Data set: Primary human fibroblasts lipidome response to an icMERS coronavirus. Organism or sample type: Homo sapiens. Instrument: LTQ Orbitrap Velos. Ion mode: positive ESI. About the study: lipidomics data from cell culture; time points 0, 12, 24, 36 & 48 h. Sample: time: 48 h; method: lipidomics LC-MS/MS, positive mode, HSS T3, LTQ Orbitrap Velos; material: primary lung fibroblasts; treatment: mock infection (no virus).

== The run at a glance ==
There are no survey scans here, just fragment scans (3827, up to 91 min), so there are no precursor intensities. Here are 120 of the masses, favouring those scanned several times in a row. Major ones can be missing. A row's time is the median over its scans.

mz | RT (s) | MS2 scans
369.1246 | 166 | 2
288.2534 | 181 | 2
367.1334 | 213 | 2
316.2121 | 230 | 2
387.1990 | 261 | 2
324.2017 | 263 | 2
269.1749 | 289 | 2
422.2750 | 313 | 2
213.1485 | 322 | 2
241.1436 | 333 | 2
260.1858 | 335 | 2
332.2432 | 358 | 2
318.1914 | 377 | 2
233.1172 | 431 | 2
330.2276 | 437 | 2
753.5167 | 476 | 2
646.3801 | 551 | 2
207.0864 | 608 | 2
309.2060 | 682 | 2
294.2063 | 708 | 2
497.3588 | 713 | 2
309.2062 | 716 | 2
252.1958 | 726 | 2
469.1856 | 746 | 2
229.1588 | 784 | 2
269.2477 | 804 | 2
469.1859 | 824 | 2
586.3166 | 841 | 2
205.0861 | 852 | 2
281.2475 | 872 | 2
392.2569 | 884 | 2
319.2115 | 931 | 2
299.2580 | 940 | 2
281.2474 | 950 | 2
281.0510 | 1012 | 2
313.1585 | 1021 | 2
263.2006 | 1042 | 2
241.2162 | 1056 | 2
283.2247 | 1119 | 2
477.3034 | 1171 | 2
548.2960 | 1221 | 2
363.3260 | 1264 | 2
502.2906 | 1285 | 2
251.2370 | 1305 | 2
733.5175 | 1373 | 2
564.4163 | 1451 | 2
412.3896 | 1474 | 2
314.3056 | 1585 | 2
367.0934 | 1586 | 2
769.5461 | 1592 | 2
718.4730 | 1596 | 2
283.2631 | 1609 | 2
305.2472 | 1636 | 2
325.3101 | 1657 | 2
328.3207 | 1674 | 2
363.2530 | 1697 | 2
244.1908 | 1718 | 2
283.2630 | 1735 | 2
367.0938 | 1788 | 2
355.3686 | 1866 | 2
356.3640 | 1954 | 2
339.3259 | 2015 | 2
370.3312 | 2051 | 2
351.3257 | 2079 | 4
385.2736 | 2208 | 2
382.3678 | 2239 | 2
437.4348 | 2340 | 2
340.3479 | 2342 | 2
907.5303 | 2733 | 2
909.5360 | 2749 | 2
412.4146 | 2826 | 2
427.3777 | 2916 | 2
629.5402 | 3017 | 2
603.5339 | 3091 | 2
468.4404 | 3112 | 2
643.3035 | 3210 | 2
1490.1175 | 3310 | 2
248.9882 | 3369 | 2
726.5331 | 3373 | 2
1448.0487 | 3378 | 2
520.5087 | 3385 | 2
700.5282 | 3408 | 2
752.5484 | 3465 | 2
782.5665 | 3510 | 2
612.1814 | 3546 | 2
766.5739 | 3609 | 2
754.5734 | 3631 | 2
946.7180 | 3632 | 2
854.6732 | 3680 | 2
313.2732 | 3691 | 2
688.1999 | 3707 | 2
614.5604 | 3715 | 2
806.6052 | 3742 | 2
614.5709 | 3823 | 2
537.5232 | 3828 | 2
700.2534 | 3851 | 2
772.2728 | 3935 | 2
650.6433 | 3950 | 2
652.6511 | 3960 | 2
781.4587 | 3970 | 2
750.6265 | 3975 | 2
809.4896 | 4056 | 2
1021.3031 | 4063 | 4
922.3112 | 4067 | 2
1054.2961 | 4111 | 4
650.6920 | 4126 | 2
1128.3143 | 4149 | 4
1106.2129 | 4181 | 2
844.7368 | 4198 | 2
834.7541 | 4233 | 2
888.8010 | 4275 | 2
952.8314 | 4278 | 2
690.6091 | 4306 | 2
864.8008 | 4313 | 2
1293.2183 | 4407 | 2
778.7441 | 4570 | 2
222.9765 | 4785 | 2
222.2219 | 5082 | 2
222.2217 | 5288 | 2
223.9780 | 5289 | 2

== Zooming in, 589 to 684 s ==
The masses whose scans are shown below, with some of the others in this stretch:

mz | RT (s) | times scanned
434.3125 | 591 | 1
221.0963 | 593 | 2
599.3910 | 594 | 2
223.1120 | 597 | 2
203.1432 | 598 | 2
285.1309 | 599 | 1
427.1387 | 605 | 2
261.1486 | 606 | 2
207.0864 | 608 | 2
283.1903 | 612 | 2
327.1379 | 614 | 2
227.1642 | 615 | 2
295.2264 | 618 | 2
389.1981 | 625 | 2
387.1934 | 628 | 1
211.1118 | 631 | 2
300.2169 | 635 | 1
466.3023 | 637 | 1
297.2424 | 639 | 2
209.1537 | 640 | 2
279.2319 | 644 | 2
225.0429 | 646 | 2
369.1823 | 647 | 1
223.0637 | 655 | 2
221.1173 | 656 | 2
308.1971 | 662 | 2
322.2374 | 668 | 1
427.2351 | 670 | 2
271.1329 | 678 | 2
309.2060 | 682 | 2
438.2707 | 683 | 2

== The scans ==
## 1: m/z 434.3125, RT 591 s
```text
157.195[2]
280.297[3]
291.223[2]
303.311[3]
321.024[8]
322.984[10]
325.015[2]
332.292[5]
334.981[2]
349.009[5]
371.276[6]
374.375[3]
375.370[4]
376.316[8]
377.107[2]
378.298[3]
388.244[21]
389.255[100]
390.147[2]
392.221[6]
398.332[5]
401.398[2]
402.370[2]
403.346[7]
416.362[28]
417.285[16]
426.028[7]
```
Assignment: Precursor loses NH3 to 417.285, C2H7N to 389.255. No formula scored well. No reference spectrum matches.

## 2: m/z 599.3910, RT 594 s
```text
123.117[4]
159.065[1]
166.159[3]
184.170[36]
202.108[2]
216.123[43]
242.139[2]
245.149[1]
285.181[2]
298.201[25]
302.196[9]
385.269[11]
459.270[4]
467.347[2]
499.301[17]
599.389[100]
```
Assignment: By mass alone: 166.159 C11H20N+, 123.117 C9H15+. Candidate ion formulas, none certain: C31H55N2O9+ 0.18. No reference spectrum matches.

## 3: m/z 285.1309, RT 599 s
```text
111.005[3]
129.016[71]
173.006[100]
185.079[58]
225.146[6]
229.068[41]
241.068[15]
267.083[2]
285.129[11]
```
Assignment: C12H22NaO6+; most likely C12H22O6 as [M+Na]+. No structure assigned. (p = 0.98).
Assigned peaks:
- 129.016 C3H6NaO4+
- 173.006 C4H6NaO6+
- 185.079 C7H14NaO4+
- 229.068 C8H14NaO6+ (loss of C4H8)
- 241.068 C9H14NaO6+ (loss of C3H8)
- 285.129 C12H22NaO6+ (precursor)

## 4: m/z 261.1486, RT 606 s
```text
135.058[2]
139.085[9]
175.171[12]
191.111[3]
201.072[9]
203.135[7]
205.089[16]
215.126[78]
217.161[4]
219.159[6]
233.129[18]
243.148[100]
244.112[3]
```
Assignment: Composition C16H21O3+; not identified further. This scan alone may not settle the call. Some main peaks are unassigned, so the spectrum may be mixed.

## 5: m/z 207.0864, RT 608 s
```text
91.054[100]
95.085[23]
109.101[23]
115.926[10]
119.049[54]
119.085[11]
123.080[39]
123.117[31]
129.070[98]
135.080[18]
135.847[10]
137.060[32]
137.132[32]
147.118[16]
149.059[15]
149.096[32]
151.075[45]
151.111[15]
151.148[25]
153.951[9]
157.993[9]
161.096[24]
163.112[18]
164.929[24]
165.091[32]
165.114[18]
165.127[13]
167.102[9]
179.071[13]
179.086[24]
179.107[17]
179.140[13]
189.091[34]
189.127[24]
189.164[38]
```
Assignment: No formula scored well. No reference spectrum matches.

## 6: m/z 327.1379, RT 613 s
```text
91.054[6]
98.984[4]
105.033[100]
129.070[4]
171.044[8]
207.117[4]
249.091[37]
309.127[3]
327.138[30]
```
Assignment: C23H19O2+; most likely C23H18O2 as [M+H]+. No structure assigned. (p = 0.95).
Assigned peaks:
- 91.054 C7H7+
- 105.033 C7H5O+
- 171.044 C11H7O2+
- 207.117 C16H15+
- 249.091 C17H13O2+ (loss of C6H6)
- 327.138 C23H19O2+ (precursor)
Ranked candidates for C23H18O2 [M+H]+:
- (2,5-diphenyl-2,3-dihydrofuran-4-yl)-phenylmethanone, O=C(C1=C(c2ccccc2)OC(c2ccccc2)C1)c1ccccc1 5%
- (2-benzoyl-3-phenylcyclopropyl)-phenylmethanone, O=C(c1ccccc1)C1C(C(=O)c2ccccc2)C1c1ccccc1 5%
- (1-benzoyl-2-phenylcyclopropyl)-phenylmethanone, O=C(c1ccccc1)C1(C(=O)c2ccccc2)CC1c1ccccc1 5%
- none of these 85%

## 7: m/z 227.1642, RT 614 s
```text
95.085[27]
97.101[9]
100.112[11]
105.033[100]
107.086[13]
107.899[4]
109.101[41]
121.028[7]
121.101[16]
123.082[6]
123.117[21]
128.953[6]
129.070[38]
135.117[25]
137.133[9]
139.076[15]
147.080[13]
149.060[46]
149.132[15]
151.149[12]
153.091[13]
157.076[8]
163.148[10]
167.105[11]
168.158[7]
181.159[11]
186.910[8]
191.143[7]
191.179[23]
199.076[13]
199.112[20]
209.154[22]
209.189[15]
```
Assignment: C13H23O3+; most likely C13H22O3 as [M+H]+. No structure assigned. (p = 0.97).
Assigned peaks:
- 95.085 C7H11+
- 97.101 C7H13+
- 105.033 C7H5O+
- 107.086 C8H11+
- 109.101 C8H13+
- 121.101 C9H13+
- 123.117 C9H15+
- 129.070 C10H9+
- 135.117 C10H15+ (loss of C3H8O3)
- 137.133 C10H17+ (loss of C3H6O3)
- 139.076 C8H11O2+ (loss of C5H12O)
- 147.080 C10H11O+
- 149.132 C11H17+ (loss of C2H6O3)
- 151.149 C11H19+ (loss of C2H4O3)
- 153.091 C9H13O2+ (loss of C4H10O)
- 163.148 C12H19+ (loss of CH2O2 + H2O)
- 181.159 C12H21O+ (loss of CH2O2)
- 191.143 C13H19O+ (loss of 2 H2O)
- 209.154 C13H21O2+ (loss of H2O)

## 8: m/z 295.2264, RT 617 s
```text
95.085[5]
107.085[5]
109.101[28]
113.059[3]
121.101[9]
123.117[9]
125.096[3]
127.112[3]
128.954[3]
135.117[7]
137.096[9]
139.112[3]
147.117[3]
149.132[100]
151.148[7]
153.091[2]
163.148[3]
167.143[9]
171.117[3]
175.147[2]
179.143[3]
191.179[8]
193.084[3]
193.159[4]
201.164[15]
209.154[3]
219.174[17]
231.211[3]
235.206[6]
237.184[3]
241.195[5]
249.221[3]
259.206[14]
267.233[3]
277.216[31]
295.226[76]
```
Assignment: Composition C18H31O3+; not identified further. (p = 1.00).
Assigned peaks:
- 95.085 C7H11+
- 107.085 C8H11+
- 109.101 C8H13+
- 121.101 C9H13+
- 123.117 C9H15+
- 135.117 C10H15+
- 137.096 C9H13O+
- 149.132 C11H17+
- 151.148 C11H19+
- 167.143 C11H19O+
- 191.179 C14H23+
- 193.159 C13H21O+
- 201.164 C15H21+
- 219.174 C15H23O+ (loss of C3H8O2)
- 235.206 C16H27O+ (loss of C2H4O2)
- 241.195 C18H25+ (loss of 3 H2O)
- 259.206 C18H27O+ (loss of 2 H2O)
- 277.216 C18H29O2+ (loss of H2O)
- 295.226 C18H31O3+ (precursor)

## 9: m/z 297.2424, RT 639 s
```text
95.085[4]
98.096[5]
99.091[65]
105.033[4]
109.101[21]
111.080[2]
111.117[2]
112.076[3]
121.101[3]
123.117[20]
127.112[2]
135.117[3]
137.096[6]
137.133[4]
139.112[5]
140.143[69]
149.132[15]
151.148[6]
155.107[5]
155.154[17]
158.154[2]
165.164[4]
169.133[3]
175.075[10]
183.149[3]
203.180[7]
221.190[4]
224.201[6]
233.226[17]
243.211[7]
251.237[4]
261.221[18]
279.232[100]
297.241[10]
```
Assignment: Composition C18H33O3+; not identified further. (p = 0.99).
Assigned peaks:
- 95.085 C7H11+
- 109.101 C8H13+
- 123.117 C9H15+
- 137.096 C9H13O+
- 137.133 C10H17+
- 139.112 C9H15O+
- 149.132 C11H17+
- 151.148 C11H19+
- 155.107 C9H15O2+
- 203.180 C15H23+
- 221.190 C15H25O+ (loss of C3H8O2)
- 233.226 C17H29+ (loss of CH2O2 + H2O)
- 243.211 C18H27+ (loss of 3 H2O)
- 261.221 C18H29O+ (loss of 2 H2O)
- 279.232 C18H31O2+ (loss of H2O)
- 297.241 C18H33O3+ (precursor)

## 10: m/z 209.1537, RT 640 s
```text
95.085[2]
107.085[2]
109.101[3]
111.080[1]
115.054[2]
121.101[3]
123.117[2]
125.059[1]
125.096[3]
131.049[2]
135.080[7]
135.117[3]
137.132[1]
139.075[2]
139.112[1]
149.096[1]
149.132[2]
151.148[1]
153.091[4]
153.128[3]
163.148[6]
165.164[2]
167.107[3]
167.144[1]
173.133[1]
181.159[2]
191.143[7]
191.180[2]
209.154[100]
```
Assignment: Composition C13H21O2+; not identified further. (p = 1.00).
Assigned peaks:
- 95.085 C7H11+
- 107.085 C8H11+
- 109.101 C8H13+
- 111.080 C7H11O+ (loss of C6H10O)
- 121.101 C9H13+ (loss of C4H8O2)
- 123.117 C9H15+ (loss of C4H6O2)
- 125.059 C7H9O2+ (loss of C6H12)
- 125.096 C8H13O+ (loss of C5H8O)
- 135.080 C9H11O+ (loss of C4H10O)
- 135.117 C10H15+ (loss of C3H6O2)
- 137.132 C10H17+ (loss of C3H4O2)
- 139.075 C8H11O2+ (loss of C5H10)
- 139.112 C9H15O+ (loss of C4H6O)
- 149.096 C10H13O+ (loss of C3H8O)
- 149.132 C11H17+ (loss of C2H4O2)
- 151.148 C11H19+ (loss of C2H2O2)
- 153.091 C9H13O2+ (loss of C4H8)
- 153.128 C10H17O+ (loss of C3H4O)
- 163.148 C12H19+ (loss of CH2O2)
- 165.164 C12H21+ (loss of CO2)
- 167.107 C10H15O2+ (loss of C3H6)
- 167.144 C11H19O+ (loss of C2H2O)
- 173.133 C13H17+ (loss of 2 H2O)
- 181.159 C12H21O+ (loss of CO)
- 191.143 C13H19O+ (loss of H2O)
- 209.154 C13H21O2+ (precursor)

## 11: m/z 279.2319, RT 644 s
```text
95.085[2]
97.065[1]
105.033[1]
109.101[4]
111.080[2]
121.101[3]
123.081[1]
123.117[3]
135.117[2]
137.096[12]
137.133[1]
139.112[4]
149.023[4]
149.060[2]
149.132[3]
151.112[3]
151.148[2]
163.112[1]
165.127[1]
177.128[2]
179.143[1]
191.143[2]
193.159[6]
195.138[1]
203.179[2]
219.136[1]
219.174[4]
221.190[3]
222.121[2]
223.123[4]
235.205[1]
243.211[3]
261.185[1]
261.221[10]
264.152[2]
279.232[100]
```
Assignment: Composition C18H31O2+; not identified further. (p = 1.00).
Assigned peaks:
- 95.085 C7H11+
- 97.065 C6H9O+
- 105.033 C7H5O+
- 109.101 C8H13+
- 111.080 C7H11O+
- 121.101 C9H13+
- 123.081 C8H11O+
- 123.117 C9H15+
- 135.117 C10H15+
- 137.096 C9H13O+
- 137.133 C10H17+
- 139.112 C9H15O+
- 149.132 C11H17+
- 151.112 C10H15O+
- 151.148 C11H19+
- 163.112 C11H15O+
- 165.127 C11H17O+
- 177.128 C12H17O+
- 179.143 C12H19O+
- 191.143 C13H19O+ (loss of C5H12O)
- 193.159 C13H21O+ (loss of C5H10O)
- 195.138 C12H19O2+ (loss of C6H12)
- 203.179 C15H23+ (loss of C3H8O2)
- 219.174 C15H23O+ (loss of C3H8O)
- 221.190 C15H25O+ (loss of C3H6O)
- 235.205 C16H27O+ (loss of C2H4O)
- 243.211 C18H27+ (loss of 2 H2O)
- 261.221 C18H29O+ (loss of H2O)
- 279.232 C18H31O2+ (precursor)

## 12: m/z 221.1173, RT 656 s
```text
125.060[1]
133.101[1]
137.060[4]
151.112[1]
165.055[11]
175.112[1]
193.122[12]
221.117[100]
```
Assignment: Composition C13H17O3+; not identified further. (p = 1.00).
Assigned peaks:
- 125.060 C7H9O2+ (loss of C6H8O)
- 133.101 C10H13+ (loss of C3H4O3)
- 137.060 C8H9O2+ (loss of C5H8O)
- 151.112 C10H15O+ (loss of C3H2O2)
- 165.055 C9H9O3+ (loss of C4H8)
- 175.112 C12H15O+ (loss of CH2O2)
- 193.122 C12H17O2+ (loss of CO)
- 221.117 C13H17O3+ (precursor)

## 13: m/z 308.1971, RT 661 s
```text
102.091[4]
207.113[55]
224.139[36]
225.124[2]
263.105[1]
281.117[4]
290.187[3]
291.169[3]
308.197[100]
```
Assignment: C16H26N3O3+; most likely C16H25N3O3 as [M+H]+. No structure assigned. (p = 0.98).
Assigned peaks:
- 102.091 C5H12NO+
- 207.113 C11H15N2O2+
- 224.139 C11H18N3O2+ (loss of C5H8O)
- 290.187 C16H24N3O2+ (loss of H2O)
- 291.169 C16H23N2O3+ (loss of NH3)
- 308.197 C16H26N3O3+ (precursor)

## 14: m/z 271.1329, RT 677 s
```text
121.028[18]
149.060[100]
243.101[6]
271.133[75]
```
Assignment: Likely bis(4-ethoxyphenyl)methanone, CCOc1ccc(C(=O)c2ccc(OCC)cc2)cc1 (C17H18O3, [M+H]+). (p = 0.75).
Assigned peaks:
- 121.028 C7H5O2+
- 149.060 C9H9O2+ (piece *C(=O)c1ccc(OCC)cc1)
- 243.101 C15H15O3+ (loss of C2H4)
- 271.133 C17H19O3+ (precursor)
Ranked candidates for C17H18O3 [M+H]+:
- bis(4-ethoxyphenyl)methanone, CCOc1ccc(C(=O)c2ccc(OCC)cc2)cc1 75%
- bis(3-ethyl-4-hydroxyphenyl)methanone, CCc1cc(C(=O)c2ccc(O)c(CC)c2)ccc1O 3%
- none of these 22%

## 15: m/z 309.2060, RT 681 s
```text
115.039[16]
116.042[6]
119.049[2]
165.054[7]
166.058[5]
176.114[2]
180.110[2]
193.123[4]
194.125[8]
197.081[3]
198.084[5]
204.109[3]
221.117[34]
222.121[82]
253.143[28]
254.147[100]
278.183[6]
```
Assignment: Composition C18H29O4+; not identified further. This scan alone may not settle the call. Some main peaks are unassigned, so the spectrum may be mixed.

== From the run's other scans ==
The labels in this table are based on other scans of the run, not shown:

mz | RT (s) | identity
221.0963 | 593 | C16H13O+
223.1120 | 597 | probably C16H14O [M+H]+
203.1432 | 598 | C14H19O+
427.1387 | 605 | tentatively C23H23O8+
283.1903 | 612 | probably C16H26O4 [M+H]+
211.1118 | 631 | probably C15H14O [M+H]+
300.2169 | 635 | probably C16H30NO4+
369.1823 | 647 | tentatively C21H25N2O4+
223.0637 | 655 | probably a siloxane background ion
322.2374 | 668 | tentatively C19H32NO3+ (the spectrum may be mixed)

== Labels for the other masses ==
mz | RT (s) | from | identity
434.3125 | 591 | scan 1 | unknown
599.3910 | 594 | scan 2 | unknown
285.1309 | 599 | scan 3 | probably C12H22O6 [M+Na]+
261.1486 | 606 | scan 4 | probably C16H21O3+ (the spectrum may be mixed)
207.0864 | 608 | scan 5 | unknown
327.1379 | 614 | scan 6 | probably C23H18O2 [M+H]+
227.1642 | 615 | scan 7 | probably C13H22O3 [M+H]+
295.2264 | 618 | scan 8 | C18H31O3+
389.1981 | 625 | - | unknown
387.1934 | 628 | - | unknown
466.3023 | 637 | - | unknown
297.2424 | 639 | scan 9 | C18H33O3+
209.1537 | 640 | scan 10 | C13H21O2+
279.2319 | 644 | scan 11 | C18H31O2+
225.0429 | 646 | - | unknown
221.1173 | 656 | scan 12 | C13H17O3+
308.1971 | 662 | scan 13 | probably C16H25N3O3 [M+H]+
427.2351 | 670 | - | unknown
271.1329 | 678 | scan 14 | likely bis(4-ethoxyphenyl)methanone, C17H18O3 [M+H]+
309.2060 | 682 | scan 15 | probably C18H29O4+ (the spectrum may be mixed)
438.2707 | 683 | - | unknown